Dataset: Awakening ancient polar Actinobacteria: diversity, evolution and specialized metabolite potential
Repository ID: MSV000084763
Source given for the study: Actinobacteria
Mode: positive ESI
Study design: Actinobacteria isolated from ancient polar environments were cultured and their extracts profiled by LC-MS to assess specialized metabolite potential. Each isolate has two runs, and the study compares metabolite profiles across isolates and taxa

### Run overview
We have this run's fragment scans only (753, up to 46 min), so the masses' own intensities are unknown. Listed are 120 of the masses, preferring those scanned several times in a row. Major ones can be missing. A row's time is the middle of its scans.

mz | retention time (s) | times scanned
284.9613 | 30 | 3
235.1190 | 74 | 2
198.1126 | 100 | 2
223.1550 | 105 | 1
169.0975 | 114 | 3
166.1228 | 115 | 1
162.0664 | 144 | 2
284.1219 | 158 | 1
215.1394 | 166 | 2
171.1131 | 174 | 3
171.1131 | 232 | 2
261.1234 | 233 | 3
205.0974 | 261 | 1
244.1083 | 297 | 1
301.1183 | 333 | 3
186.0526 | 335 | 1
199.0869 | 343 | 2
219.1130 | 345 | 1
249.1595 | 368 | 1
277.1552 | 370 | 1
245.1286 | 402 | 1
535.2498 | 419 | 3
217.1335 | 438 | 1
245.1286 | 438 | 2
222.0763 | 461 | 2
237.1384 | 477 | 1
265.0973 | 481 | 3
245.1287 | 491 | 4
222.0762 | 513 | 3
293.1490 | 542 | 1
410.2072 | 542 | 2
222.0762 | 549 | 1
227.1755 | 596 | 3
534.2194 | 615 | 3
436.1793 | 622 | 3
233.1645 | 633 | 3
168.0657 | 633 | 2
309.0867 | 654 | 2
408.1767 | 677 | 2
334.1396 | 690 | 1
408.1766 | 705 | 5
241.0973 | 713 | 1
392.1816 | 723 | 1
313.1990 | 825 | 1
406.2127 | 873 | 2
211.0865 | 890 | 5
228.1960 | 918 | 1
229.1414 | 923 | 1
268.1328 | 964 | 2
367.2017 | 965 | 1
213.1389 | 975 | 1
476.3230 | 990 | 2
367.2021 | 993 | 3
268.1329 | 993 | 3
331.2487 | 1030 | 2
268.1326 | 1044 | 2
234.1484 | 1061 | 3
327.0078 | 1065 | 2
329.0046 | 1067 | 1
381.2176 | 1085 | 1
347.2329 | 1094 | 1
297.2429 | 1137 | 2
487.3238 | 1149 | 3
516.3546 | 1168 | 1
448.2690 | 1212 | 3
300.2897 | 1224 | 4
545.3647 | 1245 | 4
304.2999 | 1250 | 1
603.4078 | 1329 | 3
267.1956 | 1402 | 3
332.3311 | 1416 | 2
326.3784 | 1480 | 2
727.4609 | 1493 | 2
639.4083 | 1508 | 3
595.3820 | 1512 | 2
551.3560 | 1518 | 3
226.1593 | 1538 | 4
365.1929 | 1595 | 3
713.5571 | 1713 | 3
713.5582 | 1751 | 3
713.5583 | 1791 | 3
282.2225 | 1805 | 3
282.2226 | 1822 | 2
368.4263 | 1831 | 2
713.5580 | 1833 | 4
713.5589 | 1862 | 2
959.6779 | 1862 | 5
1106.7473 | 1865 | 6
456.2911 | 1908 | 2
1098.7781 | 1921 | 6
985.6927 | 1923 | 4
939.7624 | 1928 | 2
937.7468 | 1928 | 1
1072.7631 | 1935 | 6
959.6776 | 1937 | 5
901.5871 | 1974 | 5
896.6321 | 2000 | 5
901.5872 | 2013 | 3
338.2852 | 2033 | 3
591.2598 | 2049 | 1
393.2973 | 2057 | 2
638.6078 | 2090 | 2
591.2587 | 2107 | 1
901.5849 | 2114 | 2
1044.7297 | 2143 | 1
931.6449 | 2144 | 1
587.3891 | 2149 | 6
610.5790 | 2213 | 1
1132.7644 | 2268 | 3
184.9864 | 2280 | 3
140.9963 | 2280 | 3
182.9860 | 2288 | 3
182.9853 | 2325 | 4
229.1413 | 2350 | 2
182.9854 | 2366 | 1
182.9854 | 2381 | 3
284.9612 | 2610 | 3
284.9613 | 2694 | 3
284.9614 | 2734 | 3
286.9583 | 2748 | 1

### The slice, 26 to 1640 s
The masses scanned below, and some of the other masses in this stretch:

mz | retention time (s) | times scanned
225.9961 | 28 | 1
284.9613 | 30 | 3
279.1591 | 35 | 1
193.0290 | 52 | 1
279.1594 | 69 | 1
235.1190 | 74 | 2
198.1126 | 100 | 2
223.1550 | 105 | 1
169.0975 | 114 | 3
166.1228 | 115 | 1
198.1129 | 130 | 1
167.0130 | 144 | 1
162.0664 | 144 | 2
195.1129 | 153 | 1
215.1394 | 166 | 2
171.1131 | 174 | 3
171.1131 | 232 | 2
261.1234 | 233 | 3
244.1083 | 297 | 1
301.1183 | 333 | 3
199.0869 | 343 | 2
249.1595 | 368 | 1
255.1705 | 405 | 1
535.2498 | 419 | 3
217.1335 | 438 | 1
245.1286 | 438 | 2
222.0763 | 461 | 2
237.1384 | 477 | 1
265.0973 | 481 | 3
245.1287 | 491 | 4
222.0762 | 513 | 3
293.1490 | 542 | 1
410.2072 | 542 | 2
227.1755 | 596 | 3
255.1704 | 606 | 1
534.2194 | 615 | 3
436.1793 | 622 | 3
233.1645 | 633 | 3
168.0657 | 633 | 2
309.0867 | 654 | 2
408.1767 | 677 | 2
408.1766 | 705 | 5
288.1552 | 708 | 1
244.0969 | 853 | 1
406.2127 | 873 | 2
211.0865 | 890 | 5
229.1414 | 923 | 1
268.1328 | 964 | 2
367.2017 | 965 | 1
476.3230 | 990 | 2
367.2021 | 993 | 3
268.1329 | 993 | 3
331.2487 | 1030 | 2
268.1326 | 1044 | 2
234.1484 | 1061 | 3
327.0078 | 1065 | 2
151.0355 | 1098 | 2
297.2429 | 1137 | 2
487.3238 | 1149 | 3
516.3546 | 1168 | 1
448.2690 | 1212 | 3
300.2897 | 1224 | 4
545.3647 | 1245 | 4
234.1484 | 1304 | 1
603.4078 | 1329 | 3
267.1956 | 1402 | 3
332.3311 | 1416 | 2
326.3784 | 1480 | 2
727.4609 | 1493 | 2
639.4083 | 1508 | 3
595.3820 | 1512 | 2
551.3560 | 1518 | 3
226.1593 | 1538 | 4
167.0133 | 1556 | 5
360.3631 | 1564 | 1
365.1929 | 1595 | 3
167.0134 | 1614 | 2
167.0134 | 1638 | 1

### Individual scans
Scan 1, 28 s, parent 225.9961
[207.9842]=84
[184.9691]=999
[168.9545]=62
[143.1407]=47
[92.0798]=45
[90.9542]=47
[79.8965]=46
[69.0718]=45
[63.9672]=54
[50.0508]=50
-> Likely inorganic or metal-containing ion. (p = 0.65)

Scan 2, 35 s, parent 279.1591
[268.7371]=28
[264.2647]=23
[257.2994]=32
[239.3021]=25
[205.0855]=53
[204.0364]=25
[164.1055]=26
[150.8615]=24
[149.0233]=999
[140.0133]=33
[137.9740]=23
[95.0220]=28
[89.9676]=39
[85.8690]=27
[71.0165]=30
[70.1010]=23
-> Fragment formulas: 205.0855 C12H13O3+, 149.0233 C8H5O3+. Tentatively Dibutyl phthalate, CCCCOC(=O)c1ccccc1C(=O)OCCCC or a related isomer (C16H22O4, [M+H]+). (p = 0.60).
Candidates for C16H22O4 [M+H]+, with the chance of each: Dibutyl phthalate, CCCCOC(=O)c1ccccc1C(=O)OCCCC (0.39); not listed (0.61)

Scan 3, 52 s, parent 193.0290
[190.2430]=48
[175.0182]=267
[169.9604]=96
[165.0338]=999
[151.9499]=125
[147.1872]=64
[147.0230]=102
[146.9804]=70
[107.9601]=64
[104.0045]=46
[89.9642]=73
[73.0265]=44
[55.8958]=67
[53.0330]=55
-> Neutral losses: H2O to 175.0182, CO to 165.0338, CH2O2 to 147.0230. Candidate ion formulas, none certain: C5H9N2O4S+ 0.72. Top candidate: [M+H]+ of C5H8N2O4S. Under C5H9N2O4S+: assigned ions: 175.0182 C5H7N2O3S+, 165.0338 C4H9N2O3S+.

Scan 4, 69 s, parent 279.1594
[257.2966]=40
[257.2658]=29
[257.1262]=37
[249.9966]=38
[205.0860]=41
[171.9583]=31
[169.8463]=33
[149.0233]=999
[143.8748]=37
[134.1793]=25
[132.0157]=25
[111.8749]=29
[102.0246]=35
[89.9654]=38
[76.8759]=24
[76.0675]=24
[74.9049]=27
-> Assigned product ions: 205.0860 C12H13O3+, 149.0233 C8H5O3+. Tentatively Dibutyl phthalate, CCCCOC(=O)c1ccccc1C(=O)OCCCC or a related isomer (C16H22O4, [M+H]+). (p = 0.60).
Candidates for C16H22O4 [M+H]+, with the chance of each: Dibutyl phthalate, CCCCOC(=O)c1ccccc1C(=O)OCCCC (0.39); Butyl isobutyl phthalate, CCCCOC(=O)c1ccccc1C(=O)OCC(C)C (0.07); Diisobutyl phthalate, CC(C)COC(=O)c1ccccc1C(=O)OCC(C)C (0.05); Octyl hydrogen phthalate, CCCCCCCCOC(=O)c1ccccc1C(=O)O (0.03); not listed (0.46)

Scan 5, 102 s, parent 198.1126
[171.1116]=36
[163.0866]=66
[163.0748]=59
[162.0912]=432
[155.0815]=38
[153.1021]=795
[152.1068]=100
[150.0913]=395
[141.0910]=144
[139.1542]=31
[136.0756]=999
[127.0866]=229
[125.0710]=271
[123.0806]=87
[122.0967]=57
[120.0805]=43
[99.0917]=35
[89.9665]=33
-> Neutral losses: 2 H2O to 162.0912, CH2O2 to 152.1068. Assigned product ions: 162.0912 C10H12NO+, 152.1068 C9H14NO+, 150.0913 C9H12NO+, 141.0910 C8H13O2+, 136.0756 C8H10NO+, 123.0806 C8H11O+. C10H16NO3+; most likely C10H15NO3 as [M+H]+. No structure assigned. (p = 0.87)

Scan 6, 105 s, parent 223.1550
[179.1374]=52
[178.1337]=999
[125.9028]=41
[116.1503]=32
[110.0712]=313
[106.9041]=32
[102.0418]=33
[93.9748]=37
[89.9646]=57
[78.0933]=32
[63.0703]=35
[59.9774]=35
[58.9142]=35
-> Neutral losses: CH3NO to 178.1337.

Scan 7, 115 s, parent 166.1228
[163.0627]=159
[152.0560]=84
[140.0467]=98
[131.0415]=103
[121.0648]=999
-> Neutral losses: C2H7N to 121.0648. Tentative composition C10H16NO+. This scan alone may not settle the call. (p = 0.88)

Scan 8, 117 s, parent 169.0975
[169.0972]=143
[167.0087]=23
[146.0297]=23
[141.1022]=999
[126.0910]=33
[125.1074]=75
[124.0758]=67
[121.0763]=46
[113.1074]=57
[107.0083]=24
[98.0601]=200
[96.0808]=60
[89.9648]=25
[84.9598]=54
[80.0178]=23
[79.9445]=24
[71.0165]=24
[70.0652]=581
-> Neutral losses: CO to 141.1022. Fragments: 141.1022 C7H13N2O+, 98.0601 C5H8NO+, 70.0652 C4H8N+. Tentatively Cyclo(-Ala-Pro), CC1N=C(O)C2CCCN2C1=O (C8H12N2O2, [M+H]+). (p = 0.67).
Candidates for C8H12N2O2 [M+H]+, with the chance of each: Cyclo(-Ala-Pro), CC1N=C(O)C2CCCN2C1=O (0.67); CC1C(=O)NC(=O)C2CCCN12 (0.03); not listed (0.30)

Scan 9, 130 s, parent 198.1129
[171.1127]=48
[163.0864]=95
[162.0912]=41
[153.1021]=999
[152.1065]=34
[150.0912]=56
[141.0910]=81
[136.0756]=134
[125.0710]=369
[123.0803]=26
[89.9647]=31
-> Tentative composition C10H16NO3+. The call may need more than this one scan. Some main peaks are unassigned, so the spectrum may be mixed.

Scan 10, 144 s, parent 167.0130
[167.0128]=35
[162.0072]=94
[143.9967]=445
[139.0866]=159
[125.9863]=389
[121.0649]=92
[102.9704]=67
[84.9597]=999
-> Likely inorganic or metal-containing ion. (p = 0.80)

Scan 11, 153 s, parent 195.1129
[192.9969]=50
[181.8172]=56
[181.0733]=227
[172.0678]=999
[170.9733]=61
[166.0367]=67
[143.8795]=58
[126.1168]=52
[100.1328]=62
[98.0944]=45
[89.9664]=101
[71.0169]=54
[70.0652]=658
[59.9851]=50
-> Tentative composition C10H15N2O2+. This scan alone may not settle the call. Some main peaks are unassigned, so the spectrum may be mixed.

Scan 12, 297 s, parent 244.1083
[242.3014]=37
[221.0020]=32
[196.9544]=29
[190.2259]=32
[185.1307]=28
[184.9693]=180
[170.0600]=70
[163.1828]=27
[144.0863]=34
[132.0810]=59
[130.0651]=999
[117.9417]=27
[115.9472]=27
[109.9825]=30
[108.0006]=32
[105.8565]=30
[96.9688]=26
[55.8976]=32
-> Not annotated.

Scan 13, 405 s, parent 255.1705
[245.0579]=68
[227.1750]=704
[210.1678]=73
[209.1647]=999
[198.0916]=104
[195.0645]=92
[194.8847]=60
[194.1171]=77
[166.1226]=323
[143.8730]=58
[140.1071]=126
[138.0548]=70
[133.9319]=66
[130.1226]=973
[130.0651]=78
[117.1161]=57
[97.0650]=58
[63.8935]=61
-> Neutral losses: CO to 227.1750, CH2O2 to 209.1647. Candidate ion formulas, none certain: C13H23N2O3+ 0.77. Top candidate: [M+H]+ of C13H22N2O3. Under C13H23N2O3+: fragment formulas: 227.1750 C12H23N2O2+, 209.1647 C12H21N2O+, 166.1226 C10H16NO+, 130.1226 C7H16NO+.

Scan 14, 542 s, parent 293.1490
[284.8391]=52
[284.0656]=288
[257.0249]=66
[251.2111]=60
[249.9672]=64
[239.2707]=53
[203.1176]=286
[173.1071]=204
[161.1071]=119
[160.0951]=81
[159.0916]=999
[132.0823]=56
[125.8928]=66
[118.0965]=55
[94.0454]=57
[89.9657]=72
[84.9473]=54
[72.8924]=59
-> Neutral losses: C5H8O4 to 161.1071.

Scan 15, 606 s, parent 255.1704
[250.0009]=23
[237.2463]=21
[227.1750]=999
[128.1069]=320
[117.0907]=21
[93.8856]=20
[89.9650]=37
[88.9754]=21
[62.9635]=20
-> Neutral losses: CO to 227.1750. Tentative composition C13H23N2O3+. This scan alone may not settle the call. (p = 0.64)

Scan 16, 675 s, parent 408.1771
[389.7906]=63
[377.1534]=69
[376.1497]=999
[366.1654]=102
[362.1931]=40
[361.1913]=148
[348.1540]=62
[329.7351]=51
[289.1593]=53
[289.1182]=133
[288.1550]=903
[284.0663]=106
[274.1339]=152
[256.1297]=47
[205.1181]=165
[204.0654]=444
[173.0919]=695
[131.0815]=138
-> Neutral losses: CH4O to 376.1497, C2H2O to 366.1654. Fragment formulas: 376.1497 C18H22N3O6+, 288.1550 C12H22N3O5+, 274.1339 C18H16N3+, 205.1181 C8H17N2O4+, 204.0654 C11H10NO3+, 173.0919 C7H13N2O3+. Tentative composition C19H26N3O7+. (p = 0.63)

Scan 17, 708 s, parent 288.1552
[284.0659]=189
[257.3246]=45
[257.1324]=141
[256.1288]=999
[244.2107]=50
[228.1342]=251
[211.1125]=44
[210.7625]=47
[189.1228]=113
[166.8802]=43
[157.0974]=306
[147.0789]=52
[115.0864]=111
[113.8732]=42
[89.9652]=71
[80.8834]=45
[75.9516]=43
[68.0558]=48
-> Neutral losses: CH4O to 256.1288, C2H4O2 to 228.1342.

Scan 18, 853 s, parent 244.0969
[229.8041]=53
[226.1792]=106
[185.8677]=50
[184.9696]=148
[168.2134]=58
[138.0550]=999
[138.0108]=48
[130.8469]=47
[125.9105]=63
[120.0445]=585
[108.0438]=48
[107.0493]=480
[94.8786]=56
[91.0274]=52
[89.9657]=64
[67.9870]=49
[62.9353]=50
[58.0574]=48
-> Candidate ion formulas, none certain: C14H14NO3+ 0.54.

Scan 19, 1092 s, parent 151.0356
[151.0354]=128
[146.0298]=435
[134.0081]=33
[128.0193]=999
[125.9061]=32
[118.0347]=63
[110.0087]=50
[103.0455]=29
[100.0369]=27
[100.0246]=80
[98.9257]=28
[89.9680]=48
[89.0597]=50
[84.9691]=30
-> Reads as magnesium adduct ion (MgC5H7N2O2+). (p = 0.56)

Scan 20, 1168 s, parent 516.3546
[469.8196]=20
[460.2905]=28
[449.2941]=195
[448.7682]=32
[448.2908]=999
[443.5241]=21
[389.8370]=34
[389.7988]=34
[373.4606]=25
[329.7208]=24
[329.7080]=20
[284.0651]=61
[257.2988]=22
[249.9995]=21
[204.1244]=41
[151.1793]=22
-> Neutral losses: C5H8 to 448.2908. Candidate ion formulas, none certain: C27H50NO8+ 0.09.

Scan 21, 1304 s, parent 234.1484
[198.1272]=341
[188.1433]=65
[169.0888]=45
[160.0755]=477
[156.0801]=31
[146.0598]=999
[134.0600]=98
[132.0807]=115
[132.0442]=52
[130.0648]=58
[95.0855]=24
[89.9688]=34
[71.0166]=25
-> Neutral losses: 2 H2O to 198.1272. Fragments: 198.1272 C14H16N+, 188.1433 C13H18N+, 160.0755 C10H10NO+, 146.0598 C9H8NO+, 134.0600 C8H8NO+, 132.0807 C9H10N+. Tentative composition C14H20NO2+. (p = 0.83)

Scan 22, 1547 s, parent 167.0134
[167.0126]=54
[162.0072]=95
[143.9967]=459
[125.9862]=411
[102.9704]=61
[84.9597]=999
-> Likely inorganic or metal-containing ion. (p = 0.80)

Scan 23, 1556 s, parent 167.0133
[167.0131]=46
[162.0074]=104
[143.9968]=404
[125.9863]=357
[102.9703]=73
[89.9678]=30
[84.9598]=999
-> Likely inorganic or metal-containing ion. (p = 0.80)

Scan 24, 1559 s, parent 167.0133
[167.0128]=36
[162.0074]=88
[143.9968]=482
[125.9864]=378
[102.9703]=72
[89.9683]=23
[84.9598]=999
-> Likely inorganic or metal-containing ion. (p = 0.80)

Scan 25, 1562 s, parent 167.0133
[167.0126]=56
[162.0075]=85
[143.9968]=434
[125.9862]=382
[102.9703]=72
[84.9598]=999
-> Likely inorganic or metal-containing ion. (p = 0.80)

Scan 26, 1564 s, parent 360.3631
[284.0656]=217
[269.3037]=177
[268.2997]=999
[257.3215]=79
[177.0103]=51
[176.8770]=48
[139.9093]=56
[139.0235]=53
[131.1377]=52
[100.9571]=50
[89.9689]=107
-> Tentatively Cetalkonium, CCCCCCCCCCCCCCCC[N+](C)(C)Cc1ccccc1 or a related isomer (C25H46N, [M]+). (p = 0.65)

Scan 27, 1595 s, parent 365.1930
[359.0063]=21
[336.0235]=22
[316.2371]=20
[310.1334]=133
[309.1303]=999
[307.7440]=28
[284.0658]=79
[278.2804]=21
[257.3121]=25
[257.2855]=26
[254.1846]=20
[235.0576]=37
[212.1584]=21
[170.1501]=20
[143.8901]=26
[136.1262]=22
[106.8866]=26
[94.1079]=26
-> Neutral losses: C4H8 to 309.1303. Tentative composition C18H30NaO6+. This scan alone may not settle the call. (p = 0.80)

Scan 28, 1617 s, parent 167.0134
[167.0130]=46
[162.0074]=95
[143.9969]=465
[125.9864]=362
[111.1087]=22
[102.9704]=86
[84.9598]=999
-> Likely inorganic or metal-containing ion. (p = 0.80)

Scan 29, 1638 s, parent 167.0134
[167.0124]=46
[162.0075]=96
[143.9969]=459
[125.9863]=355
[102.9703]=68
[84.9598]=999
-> Likely inorganic or metal-containing ion. (p = 0.80)

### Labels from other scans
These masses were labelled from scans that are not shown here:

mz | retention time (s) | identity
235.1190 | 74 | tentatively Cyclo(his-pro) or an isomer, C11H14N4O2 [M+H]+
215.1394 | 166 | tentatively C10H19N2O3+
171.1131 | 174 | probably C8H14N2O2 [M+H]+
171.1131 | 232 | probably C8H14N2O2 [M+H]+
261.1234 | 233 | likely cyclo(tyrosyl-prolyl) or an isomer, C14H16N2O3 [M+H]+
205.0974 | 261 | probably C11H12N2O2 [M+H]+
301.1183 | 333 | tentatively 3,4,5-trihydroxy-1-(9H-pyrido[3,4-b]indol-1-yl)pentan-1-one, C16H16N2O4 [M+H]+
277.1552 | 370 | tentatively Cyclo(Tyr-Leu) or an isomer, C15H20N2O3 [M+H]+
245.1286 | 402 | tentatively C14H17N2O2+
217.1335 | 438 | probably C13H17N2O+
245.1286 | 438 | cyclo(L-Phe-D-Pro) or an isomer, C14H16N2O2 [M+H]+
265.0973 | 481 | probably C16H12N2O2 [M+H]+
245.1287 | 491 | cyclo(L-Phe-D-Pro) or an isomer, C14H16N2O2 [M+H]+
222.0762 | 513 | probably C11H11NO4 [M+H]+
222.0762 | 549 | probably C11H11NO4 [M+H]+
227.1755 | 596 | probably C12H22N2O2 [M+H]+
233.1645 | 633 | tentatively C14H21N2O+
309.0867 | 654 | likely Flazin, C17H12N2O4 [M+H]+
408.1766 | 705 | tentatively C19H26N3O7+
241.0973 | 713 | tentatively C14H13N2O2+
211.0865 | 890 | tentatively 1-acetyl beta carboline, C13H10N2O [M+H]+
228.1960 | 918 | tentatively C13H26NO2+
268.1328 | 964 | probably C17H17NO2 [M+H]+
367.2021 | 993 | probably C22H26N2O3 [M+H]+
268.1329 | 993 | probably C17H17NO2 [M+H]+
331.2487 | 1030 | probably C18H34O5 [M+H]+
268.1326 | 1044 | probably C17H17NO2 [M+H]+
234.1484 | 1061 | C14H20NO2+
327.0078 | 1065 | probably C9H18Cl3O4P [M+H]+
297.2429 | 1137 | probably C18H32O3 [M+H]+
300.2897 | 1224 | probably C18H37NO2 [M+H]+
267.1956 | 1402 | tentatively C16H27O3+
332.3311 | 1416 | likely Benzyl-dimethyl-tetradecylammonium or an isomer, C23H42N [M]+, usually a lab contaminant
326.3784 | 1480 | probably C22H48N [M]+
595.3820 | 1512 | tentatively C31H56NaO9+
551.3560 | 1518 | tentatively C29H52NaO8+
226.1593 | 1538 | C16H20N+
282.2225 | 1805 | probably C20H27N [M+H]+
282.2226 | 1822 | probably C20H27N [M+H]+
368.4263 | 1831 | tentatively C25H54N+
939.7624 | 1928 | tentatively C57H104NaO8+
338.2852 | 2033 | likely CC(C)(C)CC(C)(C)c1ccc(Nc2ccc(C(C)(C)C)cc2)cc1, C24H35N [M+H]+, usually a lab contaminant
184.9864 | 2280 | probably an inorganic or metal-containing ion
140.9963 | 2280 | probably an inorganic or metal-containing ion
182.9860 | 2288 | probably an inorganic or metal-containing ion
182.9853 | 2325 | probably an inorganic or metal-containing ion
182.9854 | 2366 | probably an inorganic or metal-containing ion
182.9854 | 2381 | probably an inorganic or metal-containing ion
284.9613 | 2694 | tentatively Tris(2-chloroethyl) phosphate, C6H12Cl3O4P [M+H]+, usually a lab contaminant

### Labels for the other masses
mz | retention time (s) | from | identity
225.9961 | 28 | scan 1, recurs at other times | probably an inorganic or metal-containing ion (perhaps background, or a peak's tail)
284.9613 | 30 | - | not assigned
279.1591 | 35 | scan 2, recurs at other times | tentatively Dibutyl phthalate or an isomer, C16H22O4 [M+H]+, usually a lab contaminant (perhaps background, or a peak's tail)
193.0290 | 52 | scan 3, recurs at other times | not assigned (perhaps background, or a peak's tail)
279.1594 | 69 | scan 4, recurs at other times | tentatively Dibutyl phthalate or an isomer, C16H22O4 [M+H]+, usually a lab contaminant (perhaps background, or a peak's tail)
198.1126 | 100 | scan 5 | probably C10H15NO3 [M+H]+
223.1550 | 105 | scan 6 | not assigned
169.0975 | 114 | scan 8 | tentatively Cyclo(-Ala-Pro), C8H12N2O2 [M+H]+
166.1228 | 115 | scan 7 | tentatively C10H16NO+
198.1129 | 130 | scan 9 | tentatively C10H16NO3+ (the spectrum may be mixed)
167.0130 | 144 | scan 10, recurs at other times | probably an inorganic or metal-containing ion (perhaps background, or a peak's tail)
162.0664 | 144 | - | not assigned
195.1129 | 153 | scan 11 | tentatively C10H15N2O2+ (the spectrum may be mixed)
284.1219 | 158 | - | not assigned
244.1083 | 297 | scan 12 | not assigned
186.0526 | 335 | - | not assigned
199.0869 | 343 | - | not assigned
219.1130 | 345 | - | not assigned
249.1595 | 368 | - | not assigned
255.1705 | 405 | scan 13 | not assigned
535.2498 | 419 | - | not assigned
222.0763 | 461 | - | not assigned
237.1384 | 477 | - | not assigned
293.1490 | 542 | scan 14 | not assigned
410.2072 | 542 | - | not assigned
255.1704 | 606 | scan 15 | tentatively C13H23N2O3+
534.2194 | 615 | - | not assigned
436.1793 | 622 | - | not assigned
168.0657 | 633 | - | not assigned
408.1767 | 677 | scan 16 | tentatively C19H26N3O7+
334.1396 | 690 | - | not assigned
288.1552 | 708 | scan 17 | not assigned
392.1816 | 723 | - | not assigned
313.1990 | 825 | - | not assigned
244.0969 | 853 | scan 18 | not assigned
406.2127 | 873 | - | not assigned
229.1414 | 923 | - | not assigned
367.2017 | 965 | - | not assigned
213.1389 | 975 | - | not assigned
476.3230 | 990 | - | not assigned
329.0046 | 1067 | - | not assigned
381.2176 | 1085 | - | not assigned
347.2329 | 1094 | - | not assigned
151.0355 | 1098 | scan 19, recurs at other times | probably a magnesium adduct ion (perhaps background, or a peak's tail)
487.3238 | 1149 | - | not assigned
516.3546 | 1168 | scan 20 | not assigned
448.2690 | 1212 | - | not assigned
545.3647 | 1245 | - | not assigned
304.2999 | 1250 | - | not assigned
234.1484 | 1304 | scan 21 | tentatively C14H20NO2+
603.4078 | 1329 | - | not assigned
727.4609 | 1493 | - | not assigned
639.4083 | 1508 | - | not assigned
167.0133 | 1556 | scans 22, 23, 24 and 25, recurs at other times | probably an inorganic or metal-containing ion (perhaps background, or a peak's tail)
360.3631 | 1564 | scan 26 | tentatively Cetalkonium or an isomer, C25H46N [M]+, usually a lab contaminant
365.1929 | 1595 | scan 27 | tentatively C18H30NaO6+
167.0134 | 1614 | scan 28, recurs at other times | probably an inorganic or metal-containing ion (perhaps background, or a peak's tail)
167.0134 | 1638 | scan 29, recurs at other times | probably an inorganic or metal-containing ion (perhaps background, or a peak's tail)
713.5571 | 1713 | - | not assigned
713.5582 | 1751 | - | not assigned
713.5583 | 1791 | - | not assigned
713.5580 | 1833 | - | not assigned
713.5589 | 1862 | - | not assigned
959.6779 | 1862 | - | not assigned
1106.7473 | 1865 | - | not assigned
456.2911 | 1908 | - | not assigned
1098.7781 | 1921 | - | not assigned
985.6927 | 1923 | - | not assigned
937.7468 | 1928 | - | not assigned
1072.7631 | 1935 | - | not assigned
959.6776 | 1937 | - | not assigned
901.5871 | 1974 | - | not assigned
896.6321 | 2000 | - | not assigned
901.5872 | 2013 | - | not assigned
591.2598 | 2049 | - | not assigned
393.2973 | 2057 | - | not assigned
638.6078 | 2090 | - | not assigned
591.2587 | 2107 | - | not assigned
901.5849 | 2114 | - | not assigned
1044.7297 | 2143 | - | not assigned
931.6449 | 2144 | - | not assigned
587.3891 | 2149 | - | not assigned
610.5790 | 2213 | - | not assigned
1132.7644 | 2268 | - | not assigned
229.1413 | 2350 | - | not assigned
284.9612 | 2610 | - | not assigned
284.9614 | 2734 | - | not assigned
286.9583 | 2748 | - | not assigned